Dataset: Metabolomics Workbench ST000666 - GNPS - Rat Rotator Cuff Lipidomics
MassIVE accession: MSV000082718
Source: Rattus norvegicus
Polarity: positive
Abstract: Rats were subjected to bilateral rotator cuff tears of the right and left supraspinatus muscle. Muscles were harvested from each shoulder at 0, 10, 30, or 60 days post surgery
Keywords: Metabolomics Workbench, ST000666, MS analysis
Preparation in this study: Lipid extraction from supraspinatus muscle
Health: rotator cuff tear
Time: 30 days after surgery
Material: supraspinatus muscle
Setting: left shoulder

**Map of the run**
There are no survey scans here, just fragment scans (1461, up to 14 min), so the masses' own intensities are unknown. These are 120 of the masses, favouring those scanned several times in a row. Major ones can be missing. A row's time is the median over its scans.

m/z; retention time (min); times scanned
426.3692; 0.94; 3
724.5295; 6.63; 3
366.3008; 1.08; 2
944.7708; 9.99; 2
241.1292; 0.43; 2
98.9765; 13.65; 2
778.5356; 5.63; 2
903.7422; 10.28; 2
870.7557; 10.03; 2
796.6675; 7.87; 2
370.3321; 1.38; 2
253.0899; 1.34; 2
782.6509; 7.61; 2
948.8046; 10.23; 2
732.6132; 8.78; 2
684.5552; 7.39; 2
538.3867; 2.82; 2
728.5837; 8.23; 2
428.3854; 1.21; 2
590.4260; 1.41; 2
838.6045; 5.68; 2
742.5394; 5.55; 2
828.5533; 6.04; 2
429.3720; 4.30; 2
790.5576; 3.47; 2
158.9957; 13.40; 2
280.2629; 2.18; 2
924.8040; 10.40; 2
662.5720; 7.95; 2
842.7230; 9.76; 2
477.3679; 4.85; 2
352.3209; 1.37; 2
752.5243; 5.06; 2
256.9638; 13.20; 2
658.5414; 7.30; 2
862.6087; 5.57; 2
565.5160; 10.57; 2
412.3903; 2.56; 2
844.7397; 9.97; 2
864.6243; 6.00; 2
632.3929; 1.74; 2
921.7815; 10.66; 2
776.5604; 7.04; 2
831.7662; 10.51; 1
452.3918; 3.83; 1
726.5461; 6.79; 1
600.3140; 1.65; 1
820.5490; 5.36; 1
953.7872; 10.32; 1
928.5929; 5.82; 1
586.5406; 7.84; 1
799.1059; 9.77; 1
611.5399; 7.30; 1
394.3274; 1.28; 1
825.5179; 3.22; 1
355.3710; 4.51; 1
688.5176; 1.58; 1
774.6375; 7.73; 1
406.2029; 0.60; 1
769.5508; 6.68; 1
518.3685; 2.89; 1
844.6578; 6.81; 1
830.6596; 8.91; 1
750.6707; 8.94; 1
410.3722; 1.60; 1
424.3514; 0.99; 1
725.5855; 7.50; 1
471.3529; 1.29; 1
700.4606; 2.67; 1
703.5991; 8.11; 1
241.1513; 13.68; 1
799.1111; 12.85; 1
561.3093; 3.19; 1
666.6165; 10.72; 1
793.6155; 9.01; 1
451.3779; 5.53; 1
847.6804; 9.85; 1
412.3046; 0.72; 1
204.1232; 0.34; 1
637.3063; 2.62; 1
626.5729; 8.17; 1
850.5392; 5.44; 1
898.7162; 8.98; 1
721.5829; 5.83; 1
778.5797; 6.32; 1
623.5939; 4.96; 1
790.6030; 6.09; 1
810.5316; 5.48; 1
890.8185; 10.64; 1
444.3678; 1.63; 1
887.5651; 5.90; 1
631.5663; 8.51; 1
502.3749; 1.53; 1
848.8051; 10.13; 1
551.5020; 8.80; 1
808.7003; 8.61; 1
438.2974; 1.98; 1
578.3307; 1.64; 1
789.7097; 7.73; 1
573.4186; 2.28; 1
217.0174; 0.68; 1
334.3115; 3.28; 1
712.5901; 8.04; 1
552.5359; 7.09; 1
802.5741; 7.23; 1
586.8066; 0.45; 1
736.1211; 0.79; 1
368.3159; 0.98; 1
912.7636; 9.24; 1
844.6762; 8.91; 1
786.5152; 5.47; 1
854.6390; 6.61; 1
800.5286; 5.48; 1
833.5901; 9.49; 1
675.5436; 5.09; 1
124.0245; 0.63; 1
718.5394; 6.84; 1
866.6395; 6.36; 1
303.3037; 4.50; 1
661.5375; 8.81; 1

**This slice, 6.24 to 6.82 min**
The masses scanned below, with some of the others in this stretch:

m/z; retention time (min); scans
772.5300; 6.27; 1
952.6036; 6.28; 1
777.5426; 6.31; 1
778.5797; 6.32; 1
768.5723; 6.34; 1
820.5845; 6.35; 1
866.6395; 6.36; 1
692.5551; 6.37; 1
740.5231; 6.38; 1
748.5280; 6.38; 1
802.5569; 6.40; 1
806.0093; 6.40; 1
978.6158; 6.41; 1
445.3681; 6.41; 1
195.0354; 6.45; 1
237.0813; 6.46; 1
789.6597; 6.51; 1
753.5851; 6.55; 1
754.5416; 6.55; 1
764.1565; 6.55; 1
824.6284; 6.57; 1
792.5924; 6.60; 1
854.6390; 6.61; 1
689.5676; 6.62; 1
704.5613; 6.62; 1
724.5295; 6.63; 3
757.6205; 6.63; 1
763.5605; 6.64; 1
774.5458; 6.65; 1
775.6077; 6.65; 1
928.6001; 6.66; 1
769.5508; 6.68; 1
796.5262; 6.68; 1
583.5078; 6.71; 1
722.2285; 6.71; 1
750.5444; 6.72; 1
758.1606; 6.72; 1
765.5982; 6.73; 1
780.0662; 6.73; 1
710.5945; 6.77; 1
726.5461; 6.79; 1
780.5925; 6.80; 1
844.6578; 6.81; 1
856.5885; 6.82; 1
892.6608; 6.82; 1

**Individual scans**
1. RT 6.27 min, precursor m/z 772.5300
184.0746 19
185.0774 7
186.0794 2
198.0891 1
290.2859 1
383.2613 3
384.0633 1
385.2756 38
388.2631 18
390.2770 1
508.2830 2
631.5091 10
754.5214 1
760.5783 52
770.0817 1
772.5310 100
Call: Ion formula probably C45H75NO7P+.

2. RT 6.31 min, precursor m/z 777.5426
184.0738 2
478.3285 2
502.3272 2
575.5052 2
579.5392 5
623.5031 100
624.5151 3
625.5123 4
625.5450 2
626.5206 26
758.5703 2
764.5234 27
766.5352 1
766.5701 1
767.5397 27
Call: Ion formula probably C43H79NaO8P+. Another ion of the same compound would help confirm this.

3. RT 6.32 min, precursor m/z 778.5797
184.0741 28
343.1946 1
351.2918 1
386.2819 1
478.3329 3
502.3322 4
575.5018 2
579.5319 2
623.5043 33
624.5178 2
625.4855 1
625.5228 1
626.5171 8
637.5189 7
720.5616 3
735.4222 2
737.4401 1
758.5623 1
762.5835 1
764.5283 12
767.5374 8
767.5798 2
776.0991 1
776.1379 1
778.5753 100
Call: Ion formula probably C45H81NO7P+. This scan alone may not settle the call.
Peak assignments:
  m/z 184.0741 C5H15NO4P+
  m/z 502.3322 C26H49NO6P+
  m/z 575.5018 C37H67O4+
  m/z 626.5171 C40H68NO4+
  m/z 778.5753 C45H81NO7P+ (precursor)

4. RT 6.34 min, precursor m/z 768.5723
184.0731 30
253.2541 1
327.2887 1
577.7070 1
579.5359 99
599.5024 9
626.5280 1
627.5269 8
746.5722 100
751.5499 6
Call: Ion formula probably C40H83NO10P+.
Peak assignments:
  m/z 184.0731 C5H15NO4P+
  m/z 579.5359 C37H71O4+
  m/z 599.5024 C39H67O4+
  m/z 751.5499 C40H80O10P+

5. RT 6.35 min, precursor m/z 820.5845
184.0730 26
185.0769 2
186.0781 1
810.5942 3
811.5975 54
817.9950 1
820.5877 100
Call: Ion formula probably C47H83NO8P+.

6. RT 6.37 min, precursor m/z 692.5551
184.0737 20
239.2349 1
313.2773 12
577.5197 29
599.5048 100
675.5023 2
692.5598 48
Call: Likely inorganic or metal-containing ion.

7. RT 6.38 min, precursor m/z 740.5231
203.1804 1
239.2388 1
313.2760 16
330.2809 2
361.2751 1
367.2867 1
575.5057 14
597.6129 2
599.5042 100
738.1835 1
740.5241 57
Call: Lipid: PE 36:4 (C41H74NO8P, [M+H]+).
Peak assignments:
  m/z 313.2760 C22H35N+•
  m/z 575.5057 C37H67O4+
  m/z 599.5042 C39H67O4+
  m/z 740.5241 C41H75NO8P+ (precursor)

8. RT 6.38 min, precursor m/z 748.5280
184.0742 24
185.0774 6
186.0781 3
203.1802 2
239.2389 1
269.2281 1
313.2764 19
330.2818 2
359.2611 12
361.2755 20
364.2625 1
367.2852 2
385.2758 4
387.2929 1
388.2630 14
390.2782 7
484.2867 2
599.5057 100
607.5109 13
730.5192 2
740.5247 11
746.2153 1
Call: The ion is C43H75NO7P+.
Peak assignments:
  m/z 184.0742 C5H15NO4P+
  m/z 313.2764 C22H35N+•
  m/z 359.2611 C26H33N+•
  m/z 361.2755 C23H37O3+
  m/z 385.2758 C25H37O3+
  m/z 599.5057 C39H67O4+
  m/z 607.5109 C41H67O3+

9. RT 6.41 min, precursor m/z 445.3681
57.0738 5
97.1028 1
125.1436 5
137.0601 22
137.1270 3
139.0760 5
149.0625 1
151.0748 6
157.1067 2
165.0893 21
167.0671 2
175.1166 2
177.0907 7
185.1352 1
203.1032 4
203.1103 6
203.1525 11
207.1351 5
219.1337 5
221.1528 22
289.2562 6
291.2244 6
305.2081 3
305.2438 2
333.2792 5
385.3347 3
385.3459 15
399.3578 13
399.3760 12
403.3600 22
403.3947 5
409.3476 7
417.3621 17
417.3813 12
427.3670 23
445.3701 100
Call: Ion formula probably C29H49O3+.

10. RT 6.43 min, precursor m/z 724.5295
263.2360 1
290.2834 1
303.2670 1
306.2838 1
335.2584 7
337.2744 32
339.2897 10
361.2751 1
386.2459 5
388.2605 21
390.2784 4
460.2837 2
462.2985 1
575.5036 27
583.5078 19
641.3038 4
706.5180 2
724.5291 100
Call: Tentatively the lipid PE O-36:5 (C41H74NO7P, [M+H]+).
Peak assignments:
  m/z 335.2584 C21H35O3+
  m/z 337.2744 C21H37O3+
  m/z 339.2897 C21H39O3+
  m/z 386.2459 C20H37NO4P+
  m/z 388.2605 C20H39NO4P+
  m/z 460.2837 C23H43NO6P+
  m/z 462.2985 C23H45NO6P+
  m/z 575.5036 C37H67O4+
  m/z 583.5078 C39H67O3+
  m/z 706.5180 C41H73NO6P+
  m/z 724.5291 C41H75NO7P+ (precursor)

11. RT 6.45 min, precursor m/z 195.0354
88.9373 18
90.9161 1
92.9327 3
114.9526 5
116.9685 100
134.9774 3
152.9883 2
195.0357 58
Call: Likely inorganic or metal-containing ion.

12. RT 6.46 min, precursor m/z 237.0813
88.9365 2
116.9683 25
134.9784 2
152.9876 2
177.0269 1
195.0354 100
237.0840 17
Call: Likely inorganic or metal-containing ion.

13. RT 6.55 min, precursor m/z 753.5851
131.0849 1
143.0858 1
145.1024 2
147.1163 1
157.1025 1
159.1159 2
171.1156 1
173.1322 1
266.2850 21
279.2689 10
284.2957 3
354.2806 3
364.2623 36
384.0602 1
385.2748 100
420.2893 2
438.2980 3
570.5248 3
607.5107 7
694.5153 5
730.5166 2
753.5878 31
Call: Tentatively the lipid SM 36:1;O2 (C41H83N2O6P, [M+Na]+).
Peak assignments:
  m/z 266.2850 C18H36N+
  m/z 279.2689 C19H35O+
  m/z 694.5153 C38H74NNaO6P+
  m/z 753.5878 C41H83N2NaO6P+ (precursor)

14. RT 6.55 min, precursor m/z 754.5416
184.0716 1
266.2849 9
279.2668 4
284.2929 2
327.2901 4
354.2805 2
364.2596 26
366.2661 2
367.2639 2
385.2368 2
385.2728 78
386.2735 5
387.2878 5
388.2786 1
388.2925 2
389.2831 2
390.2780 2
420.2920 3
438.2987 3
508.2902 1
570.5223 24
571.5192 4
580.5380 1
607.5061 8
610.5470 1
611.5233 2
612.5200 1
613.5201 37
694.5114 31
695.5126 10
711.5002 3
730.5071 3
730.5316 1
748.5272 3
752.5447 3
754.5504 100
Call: Lipid: PE 37:4 (C42H76NO8P, [M+H]+).
Peak assignments:
  m/z 266.2849 C18H36N+
  m/z 327.2901 C20H39O3+
  m/z 364.2596 C18H39NO4P+
  m/z 387.2878 C25H39O3+
  m/z 571.5192 C35H72O3P+
  m/z 613.5201 C40H69O4+

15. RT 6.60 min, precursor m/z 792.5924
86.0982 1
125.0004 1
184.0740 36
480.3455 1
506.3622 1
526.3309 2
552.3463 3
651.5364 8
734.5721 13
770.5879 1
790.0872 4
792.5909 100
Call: Level 3: PC O-38:6 | C46H82NO7P | [M+H]+.
Peak assignments:
  m/z 184.0740 C5H15NO4P+
  m/z 526.3309 C28H49NO6P+
  m/z 552.3463 C30H51NO6P+
  m/z 792.5909 C46H83NO7P+ (precursor)

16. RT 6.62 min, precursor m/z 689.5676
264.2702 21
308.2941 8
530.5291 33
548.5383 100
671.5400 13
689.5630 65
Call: Likely inorganic or metal-containing ion.

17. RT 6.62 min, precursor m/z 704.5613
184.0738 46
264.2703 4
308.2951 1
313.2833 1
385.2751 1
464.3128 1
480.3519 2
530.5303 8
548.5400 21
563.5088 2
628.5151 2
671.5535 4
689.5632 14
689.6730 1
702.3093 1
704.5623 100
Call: ether phosphatidylcholine; PC O-31:1; C39H78NO7P; [M+H]+.
Peak assignments:
  m/z 184.0738 C5H15NO4P+
  m/z 264.2703 C18H34N+
  m/z 530.5303 C36H68NO+
  m/z 548.5400 C36H70NO2+
  m/z 704.5623 C39H79NO7P+ (precursor)

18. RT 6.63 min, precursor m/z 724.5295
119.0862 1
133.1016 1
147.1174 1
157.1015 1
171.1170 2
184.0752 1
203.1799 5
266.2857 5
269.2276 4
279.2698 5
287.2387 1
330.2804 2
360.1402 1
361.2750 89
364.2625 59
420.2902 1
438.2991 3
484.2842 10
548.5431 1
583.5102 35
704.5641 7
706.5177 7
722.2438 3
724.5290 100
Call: Tentatively the lipid PE O-36:5 (C41H74NO7P, [M+H]+).
Peak assignments:
  m/z 203.1799 C15H23+
  m/z 266.2857 C18H36N+
  m/z 269.2276 C20H29+
  m/z 279.2698 C19H35O+
  m/z 361.2750 C23H37O3+
  m/z 484.2842 C25H43NO6P+
  m/z 583.5102 C39H67O3+
  m/z 706.5177 C41H73NO6P+
  m/z 724.5290 C41H75NO7P+ (precursor)

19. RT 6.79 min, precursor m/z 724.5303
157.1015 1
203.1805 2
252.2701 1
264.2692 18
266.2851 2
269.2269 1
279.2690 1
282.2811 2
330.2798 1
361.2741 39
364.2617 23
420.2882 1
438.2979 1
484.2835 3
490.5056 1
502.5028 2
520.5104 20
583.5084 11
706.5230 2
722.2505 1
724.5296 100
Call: Tentatively the lipid PE O-36:5 (C41H74NO7P, [M+H]+).
Peak assignments:
  m/z 203.1805 C15H23+
  m/z 264.2692 C18H34N+
  m/z 266.2851 C18H36N+
  m/z 361.2741 C23H37O3+
  m/z 364.2617 C18H39NO4P+
  m/z 484.2835 C25H43NO6P+
  m/z 520.5104 C34H66NO2+
  m/z 583.5084 C39H67O3+
  m/z 724.5296 C41H75NO7P+ (precursor)

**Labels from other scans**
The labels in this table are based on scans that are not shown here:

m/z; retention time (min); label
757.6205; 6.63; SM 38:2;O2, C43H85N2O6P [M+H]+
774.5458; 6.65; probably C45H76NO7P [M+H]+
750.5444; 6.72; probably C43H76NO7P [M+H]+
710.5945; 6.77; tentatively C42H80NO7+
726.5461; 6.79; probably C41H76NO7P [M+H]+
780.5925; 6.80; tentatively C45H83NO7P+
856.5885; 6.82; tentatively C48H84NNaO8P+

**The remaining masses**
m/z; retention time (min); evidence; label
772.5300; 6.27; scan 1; tentatively C45H75NO7P+
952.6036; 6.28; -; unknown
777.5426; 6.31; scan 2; tentatively C43H79NaO8P+
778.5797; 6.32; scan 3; tentatively C45H81NO7P+
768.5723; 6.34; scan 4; tentatively C40H83NO10P+
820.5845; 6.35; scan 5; tentatively C47H83NO8P+
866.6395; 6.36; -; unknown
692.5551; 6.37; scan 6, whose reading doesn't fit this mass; unknown
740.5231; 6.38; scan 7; PE 36:4, C41H74NO8P [M+H]+
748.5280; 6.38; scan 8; C43H75NO7P+
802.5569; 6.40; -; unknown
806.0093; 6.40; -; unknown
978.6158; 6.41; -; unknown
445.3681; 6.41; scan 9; tentatively C29H49O3+
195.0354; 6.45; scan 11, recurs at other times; probably an inorganic or metal-containing ion (perhaps background, or a peak's tail)
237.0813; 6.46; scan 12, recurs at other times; probably an inorganic or metal-containing ion (perhaps background, or a peak's tail)
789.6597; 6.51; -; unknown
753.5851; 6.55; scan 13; tentatively SM 36:1;O2, C41H83N2O6P [M+Na]+
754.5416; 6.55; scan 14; PE 37:4, C42H76NO8P [M+H]+
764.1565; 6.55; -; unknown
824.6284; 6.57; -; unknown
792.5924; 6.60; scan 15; PC O-38:6, C46H82NO7P [M+H]+
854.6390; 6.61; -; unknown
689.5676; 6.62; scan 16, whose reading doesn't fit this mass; unknown
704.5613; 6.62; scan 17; PC O-31:1, C39H78NO7P [M+H]+
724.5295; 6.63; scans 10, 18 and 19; tentatively PE O-36:5, C41H74NO7P [M+H]+
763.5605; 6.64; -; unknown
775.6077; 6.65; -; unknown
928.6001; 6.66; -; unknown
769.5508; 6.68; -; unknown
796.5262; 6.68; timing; probably [M+Na]+ of the molecule that gives 774.5458 (C45H76NO7P)
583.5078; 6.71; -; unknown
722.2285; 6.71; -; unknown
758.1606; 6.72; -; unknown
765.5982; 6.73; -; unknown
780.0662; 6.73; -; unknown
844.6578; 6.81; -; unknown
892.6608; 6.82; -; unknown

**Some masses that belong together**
- At 6.65 min, 2 masses probably come from one molecule, C45H76NO7P: 774.5458 [M+H]+ and 796.5262 [M+Na]+.